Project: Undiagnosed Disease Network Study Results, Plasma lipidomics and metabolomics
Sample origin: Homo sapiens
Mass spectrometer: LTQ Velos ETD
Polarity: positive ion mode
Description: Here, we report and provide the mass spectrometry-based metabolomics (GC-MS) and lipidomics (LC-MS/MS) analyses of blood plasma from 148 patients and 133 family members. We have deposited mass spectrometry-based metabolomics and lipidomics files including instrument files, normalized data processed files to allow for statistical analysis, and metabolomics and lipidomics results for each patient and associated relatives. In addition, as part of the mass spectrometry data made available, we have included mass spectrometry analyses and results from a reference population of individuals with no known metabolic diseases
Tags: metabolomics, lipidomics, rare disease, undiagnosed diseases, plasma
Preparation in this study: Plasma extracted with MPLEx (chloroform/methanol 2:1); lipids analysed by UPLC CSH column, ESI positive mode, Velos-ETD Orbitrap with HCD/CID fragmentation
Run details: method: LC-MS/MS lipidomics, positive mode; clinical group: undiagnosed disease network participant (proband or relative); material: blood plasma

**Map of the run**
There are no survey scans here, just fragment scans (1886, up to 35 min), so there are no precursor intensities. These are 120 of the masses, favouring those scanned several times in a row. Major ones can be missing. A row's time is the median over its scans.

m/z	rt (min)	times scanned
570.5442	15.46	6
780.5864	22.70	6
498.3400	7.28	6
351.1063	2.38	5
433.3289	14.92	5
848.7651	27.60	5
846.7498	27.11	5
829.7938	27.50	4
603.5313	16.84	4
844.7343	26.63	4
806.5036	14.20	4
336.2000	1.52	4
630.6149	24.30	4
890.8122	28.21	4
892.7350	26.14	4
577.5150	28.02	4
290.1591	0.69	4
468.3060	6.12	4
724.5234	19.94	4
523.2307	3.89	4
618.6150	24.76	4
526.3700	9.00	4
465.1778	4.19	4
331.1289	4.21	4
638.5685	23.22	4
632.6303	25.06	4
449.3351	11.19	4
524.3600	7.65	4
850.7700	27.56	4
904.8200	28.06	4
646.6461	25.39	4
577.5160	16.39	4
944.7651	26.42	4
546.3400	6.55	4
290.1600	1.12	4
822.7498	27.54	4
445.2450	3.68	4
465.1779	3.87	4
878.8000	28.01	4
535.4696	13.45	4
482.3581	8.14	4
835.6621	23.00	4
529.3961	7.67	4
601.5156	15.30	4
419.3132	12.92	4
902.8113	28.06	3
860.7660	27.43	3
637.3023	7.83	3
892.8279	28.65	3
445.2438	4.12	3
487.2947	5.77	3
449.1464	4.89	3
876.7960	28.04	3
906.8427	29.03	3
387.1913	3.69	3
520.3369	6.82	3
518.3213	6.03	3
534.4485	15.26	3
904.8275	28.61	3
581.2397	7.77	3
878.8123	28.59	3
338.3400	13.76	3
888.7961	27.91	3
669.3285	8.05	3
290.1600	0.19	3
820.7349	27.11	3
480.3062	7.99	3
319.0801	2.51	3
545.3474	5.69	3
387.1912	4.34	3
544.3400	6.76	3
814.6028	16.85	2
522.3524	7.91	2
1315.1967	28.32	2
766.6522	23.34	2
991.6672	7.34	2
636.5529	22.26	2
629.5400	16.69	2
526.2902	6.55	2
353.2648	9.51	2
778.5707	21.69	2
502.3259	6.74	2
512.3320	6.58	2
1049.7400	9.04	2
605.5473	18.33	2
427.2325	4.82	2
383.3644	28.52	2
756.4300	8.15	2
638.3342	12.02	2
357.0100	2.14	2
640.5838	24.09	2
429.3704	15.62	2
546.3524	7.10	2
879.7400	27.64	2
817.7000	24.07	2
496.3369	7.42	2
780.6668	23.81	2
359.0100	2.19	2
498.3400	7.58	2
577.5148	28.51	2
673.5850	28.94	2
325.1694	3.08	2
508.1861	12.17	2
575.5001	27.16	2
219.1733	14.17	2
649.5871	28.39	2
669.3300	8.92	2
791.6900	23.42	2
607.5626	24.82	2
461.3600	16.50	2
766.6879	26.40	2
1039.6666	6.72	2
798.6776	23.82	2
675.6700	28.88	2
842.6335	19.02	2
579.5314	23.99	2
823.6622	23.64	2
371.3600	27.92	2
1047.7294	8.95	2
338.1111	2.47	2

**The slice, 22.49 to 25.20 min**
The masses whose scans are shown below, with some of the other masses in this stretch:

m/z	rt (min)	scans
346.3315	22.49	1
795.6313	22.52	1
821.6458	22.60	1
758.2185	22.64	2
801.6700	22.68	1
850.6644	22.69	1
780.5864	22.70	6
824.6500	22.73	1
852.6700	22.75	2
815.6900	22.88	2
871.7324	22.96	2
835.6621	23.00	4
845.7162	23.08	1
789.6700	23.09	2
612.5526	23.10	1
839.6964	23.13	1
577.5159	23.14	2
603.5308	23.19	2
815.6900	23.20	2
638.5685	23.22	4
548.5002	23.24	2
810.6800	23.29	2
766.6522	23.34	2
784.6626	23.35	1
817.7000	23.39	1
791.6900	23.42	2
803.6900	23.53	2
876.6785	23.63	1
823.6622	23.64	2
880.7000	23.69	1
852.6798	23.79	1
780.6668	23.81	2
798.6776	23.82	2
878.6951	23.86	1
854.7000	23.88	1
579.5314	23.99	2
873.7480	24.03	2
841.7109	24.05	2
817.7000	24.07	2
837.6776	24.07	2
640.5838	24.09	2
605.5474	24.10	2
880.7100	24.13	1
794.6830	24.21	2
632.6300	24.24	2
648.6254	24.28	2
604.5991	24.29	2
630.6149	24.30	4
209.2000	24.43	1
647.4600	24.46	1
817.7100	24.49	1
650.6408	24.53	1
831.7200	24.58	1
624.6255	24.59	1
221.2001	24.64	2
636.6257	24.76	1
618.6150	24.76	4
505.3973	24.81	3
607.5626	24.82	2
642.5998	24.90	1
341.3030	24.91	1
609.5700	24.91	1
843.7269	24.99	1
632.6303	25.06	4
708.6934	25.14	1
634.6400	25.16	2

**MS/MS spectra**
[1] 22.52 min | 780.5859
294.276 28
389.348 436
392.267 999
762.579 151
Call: Best ion formula, uncertain: C45H83NO7P+. Confidence 0.74. Likely class: Glycerophospholipids.

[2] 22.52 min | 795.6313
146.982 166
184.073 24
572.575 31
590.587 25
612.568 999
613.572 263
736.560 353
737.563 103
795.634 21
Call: Assigned ions: 736.560 C41H80NNaO6P+, 146.982 C2H5NaO4P+. C44H89N2NaO6P+; most likely C44H89N2O6P as [M+Na]+. No structure assigned. Confidence 0.78. Likely class: Sphingolipids.

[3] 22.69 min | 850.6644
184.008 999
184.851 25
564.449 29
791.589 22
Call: The ion is C50H93NO7P+. This scan alone may not settle the call.

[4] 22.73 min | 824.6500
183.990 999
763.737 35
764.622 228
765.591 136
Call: Best ion formula, uncertain: C48H91NO7P+. This scan alone may not settle the call. Confidence 0.79.

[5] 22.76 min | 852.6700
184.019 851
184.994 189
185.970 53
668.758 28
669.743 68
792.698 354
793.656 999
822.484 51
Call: Best ion formula, uncertain: C50H93NO7P+. The selected precursor is its M+2 isotope peak.

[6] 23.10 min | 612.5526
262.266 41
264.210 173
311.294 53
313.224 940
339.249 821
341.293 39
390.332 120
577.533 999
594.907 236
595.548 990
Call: Best ion formula, uncertain: C37H74NO5+.

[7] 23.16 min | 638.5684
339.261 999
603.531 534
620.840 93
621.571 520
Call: The ion is C39H76NO5+.

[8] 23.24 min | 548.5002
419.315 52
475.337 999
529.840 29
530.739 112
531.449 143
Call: The ion is C35H66NO3+. This scan alone may not settle the call. Some main peaks are unassigned, so the spectrum may be mixed.

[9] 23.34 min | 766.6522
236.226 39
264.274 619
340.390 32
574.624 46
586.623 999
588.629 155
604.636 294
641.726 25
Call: The ion is C46H88NO7+. This scan alone may not settle the call.

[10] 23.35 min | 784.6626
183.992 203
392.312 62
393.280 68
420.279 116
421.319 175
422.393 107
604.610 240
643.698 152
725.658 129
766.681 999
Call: Best ion formula, uncertain: C46H90NO8+. Some main peaks are unassigned, so the spectrum may be mixed.

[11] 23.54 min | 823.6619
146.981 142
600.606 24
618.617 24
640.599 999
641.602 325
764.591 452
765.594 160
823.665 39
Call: C46H93N2NaO6P+; most likely C46H93N2O6P as [M+Na]+. No structure assigned. Confidence 0.90. Likely class: Sphingolipids.

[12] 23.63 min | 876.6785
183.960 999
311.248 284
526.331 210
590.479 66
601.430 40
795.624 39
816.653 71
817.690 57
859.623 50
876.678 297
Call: Best ion formula, uncertain: C52H95NO7P+. This scan alone may not settle the call.

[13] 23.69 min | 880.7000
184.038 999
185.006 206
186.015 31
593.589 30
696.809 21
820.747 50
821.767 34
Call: Best ion formula, uncertain: C52H97NO7P+. The selected precursor is its M+2 isotope peak.

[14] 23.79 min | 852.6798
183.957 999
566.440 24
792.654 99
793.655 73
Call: Best ion formula, uncertain: C50H95NO7P+. This scan alone may not settle the call.

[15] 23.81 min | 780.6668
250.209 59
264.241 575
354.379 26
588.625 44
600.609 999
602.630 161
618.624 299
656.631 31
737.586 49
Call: The ion is C47H90NO7+. This scan alone may not settle the call.

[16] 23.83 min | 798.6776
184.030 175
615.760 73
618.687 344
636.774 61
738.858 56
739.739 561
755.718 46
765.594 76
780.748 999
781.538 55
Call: Best ion formula, uncertain: C47H92NO8+. This scan alone may not settle the call.

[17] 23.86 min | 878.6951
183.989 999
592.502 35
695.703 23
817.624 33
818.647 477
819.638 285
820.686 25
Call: Best ion formula, uncertain: C52H97NO7P+. This scan alone may not settle the call.

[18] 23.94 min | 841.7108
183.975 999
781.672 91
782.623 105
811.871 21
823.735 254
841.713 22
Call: Best ion formula, uncertain: C49H98N2O6P+. This scan alone may not settle the call.

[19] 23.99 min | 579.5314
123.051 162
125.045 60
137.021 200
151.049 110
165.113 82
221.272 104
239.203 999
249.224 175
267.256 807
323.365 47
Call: The ion is C37H71O4+. This scan alone may not settle the call.

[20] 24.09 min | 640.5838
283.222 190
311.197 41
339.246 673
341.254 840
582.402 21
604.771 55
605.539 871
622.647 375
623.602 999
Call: Best ion formula, uncertain: C39H78NO5+. Some main peaks are unassigned, so the spectrum may be mixed.

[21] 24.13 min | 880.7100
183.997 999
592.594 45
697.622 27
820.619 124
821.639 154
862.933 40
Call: Best ion formula, uncertain: C52H99NO7P+. This scan alone may not settle the call. Some main peaks are unassigned, so the spectrum may be mixed.

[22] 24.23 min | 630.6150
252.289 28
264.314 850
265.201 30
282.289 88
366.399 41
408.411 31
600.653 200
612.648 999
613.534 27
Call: The ion is C42H80NO2+. This scan alone may not settle the call. Some main peaks are unassigned, so the spectrum may be mixed.

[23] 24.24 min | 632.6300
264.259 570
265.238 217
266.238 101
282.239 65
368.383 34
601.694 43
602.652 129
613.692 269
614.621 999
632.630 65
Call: The ion is C42H82NO2+. This scan alone may not settle the call.

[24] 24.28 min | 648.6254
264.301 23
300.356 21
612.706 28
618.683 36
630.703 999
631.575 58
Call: The ion is C42H82NO3+. This scan alone may not settle the call. Some main peaks are unassigned, so the spectrum may be mixed.

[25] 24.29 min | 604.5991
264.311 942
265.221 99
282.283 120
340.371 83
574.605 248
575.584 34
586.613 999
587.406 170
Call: Best ion formula, uncertain: C40H78NO2+. This scan alone may not settle the call. Some main peaks are unassigned, so the spectrum may be mixed.

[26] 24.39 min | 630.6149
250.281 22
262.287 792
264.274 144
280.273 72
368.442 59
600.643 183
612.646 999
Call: The ion is C42H80NO2+. This scan alone may not settle the call. Some main peaks are unassigned, so the spectrum may be mixed.

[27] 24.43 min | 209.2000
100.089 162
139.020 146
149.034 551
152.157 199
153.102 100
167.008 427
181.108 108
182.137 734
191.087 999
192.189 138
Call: Unknown.

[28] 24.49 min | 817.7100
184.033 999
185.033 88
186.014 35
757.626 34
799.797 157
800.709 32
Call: The ion is C47H98N2O6P+. This scan alone may not settle the call.

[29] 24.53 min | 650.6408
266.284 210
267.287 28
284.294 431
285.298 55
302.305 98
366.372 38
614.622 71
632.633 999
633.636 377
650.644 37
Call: Peaks explained: 632.633 C42H82NO2+, 614.622 C42H80NO+, 302.305 C18H40NO2+, 284.294 C18H38NO+, 266.284 C18H36N+. A weak lead: Cer 42:1;O2, C42H83NO3, [M+H]+. Confidence 0.66.

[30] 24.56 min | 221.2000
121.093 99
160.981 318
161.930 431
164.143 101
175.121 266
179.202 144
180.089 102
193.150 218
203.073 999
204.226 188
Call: Small ions: 164.143 C11H18N+.

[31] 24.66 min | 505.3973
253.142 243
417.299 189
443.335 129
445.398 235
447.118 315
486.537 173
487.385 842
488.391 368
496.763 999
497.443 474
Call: Best ion formula, uncertain: C30H53N2O4+.

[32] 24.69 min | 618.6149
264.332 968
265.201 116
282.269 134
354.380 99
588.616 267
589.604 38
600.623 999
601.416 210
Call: The ion is C41H80NO2+. This scan alone may not settle the call. Some main peaks are unassigned, so the spectrum may be mixed.

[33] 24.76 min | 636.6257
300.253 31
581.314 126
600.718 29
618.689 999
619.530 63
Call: Best ion formula, uncertain: C41H82NO3+. Some main peaks are unassigned, so the spectrum may be mixed.

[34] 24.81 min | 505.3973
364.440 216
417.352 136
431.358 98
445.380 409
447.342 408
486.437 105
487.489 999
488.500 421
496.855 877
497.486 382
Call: Best ion formula, uncertain: C30H53N2O4+. This scan alone may not settle the call. Some main peaks are unassigned, so the spectrum may be mixed.

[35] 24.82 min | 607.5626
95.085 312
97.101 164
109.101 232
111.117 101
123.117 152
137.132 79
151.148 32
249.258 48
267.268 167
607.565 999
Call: The ion is C39H75O4+. Confidence 1.00. Likely class: Glycerolipids.

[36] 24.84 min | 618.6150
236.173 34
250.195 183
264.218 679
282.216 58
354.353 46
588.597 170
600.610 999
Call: Best ion formula, uncertain: C41H80NO2+. This scan alone may not settle the call.

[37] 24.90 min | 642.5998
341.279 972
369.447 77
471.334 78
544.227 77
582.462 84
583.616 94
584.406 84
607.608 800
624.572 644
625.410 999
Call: Best ion formula, uncertain: C39H80NO5+.

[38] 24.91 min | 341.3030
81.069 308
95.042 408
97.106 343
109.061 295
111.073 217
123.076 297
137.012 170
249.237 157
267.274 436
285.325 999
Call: Best ion formula, uncertain: C21H41O3+. Some main peaks are unassigned, so the spectrum may be mixed.

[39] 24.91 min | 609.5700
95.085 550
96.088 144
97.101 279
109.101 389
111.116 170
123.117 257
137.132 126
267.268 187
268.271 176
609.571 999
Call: Small ions: 123.117 C9H15+, 111.116 C8H15+, 109.101 C8H13+, 97.101 C7H13+, 95.085 C7H11+.

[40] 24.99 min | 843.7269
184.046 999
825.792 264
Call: Best ion formula, uncertain: C49H100N2O6P+. This scan alone may not settle the call.

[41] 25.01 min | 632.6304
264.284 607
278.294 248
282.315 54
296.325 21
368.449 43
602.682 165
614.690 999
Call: Best ion formula, uncertain: C42H82NO2+. This scan alone may not settle the call. Some main peaks are unassigned, so the spectrum may be mixed.

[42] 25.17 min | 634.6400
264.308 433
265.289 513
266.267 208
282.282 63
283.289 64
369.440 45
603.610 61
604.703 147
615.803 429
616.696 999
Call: Likely inorganic or metal-containing ion. This scan alone may not settle the call. Confidence 0.62.

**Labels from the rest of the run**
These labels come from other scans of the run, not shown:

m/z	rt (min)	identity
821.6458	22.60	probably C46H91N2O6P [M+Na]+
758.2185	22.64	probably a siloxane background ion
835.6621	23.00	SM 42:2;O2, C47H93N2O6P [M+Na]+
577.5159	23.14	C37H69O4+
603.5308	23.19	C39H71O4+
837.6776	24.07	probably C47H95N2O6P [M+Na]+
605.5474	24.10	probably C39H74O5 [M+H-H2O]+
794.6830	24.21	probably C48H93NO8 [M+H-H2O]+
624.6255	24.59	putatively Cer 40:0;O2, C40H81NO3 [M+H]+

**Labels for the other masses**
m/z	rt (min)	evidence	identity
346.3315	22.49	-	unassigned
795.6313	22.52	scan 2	probably C44H89N2O6P [M+Na]+
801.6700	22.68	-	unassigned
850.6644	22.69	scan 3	probably C50H93NO7P+
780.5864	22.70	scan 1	tentatively C45H83NO7P+
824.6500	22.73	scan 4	tentatively C48H91NO7P+
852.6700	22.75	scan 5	perhaps an isotope peak of C50H93NO7P+
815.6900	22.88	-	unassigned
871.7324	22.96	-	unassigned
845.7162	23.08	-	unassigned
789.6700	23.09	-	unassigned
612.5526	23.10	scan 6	tentatively C37H74NO5+
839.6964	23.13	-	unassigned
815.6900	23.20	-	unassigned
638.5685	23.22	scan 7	probably C39H76NO5+
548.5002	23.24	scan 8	probably C35H66NO3+ (the spectrum may be mixed)
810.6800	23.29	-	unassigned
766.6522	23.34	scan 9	probably C46H88NO7+
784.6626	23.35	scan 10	tentatively C46H90NO8+ (the spectrum may be mixed)
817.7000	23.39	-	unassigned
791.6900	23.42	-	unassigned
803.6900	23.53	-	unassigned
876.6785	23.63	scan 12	tentatively C52H95NO7P+
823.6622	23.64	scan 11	probably C46H93N2O6P [M+Na]+
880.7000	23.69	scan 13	perhaps an isotope peak of C52H97NO7P+
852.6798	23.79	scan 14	tentatively C50H95NO7P+
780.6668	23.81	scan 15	probably C47H90NO7+
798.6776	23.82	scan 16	tentatively C47H92NO8+
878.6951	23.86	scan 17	tentatively C52H97NO7P+
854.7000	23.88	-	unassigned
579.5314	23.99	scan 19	probably C37H71O4+
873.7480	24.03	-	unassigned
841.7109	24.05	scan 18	tentatively C49H98N2O6P+
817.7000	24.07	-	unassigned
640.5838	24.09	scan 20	tentatively C39H78NO5+ (the spectrum may be mixed)
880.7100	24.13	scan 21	tentatively C52H99NO7P+ (the spectrum may be mixed)
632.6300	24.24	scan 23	probably C42H82NO2+
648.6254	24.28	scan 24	probably C42H82NO3+ (the spectrum may be mixed)
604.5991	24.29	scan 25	tentatively C40H78NO2+ (the spectrum may be mixed)
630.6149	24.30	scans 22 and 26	probably C42H80NO2+ (the spectrum may be mixed)
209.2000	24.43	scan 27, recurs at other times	unassigned (perhaps background, or a peak's tail)
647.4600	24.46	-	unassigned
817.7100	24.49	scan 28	probably C47H98N2O6P+
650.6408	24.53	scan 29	tentatively Cer 42:1;O2, C42H83NO3 [M+H]+
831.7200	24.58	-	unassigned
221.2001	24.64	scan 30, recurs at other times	unassigned (perhaps background, or a peak's tail)
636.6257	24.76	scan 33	tentatively C41H82NO3+ (the spectrum may be mixed)
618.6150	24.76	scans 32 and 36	probably C41H80NO2+ (the spectrum may be mixed)
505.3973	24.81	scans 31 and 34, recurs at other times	tentatively C30H53N2O4+ (perhaps background, or a peak's tail)
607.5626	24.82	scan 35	C39H75O4+
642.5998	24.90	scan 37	tentatively C39H80NO5+
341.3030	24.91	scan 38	tentatively C21H41O3+ (the spectrum may be mixed)
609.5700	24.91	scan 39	unassigned
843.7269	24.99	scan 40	tentatively C49H100N2O6P+
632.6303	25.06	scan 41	tentatively C42H82NO2+ (the spectrum may be mixed)
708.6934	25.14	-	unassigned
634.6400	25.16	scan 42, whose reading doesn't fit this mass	unassigned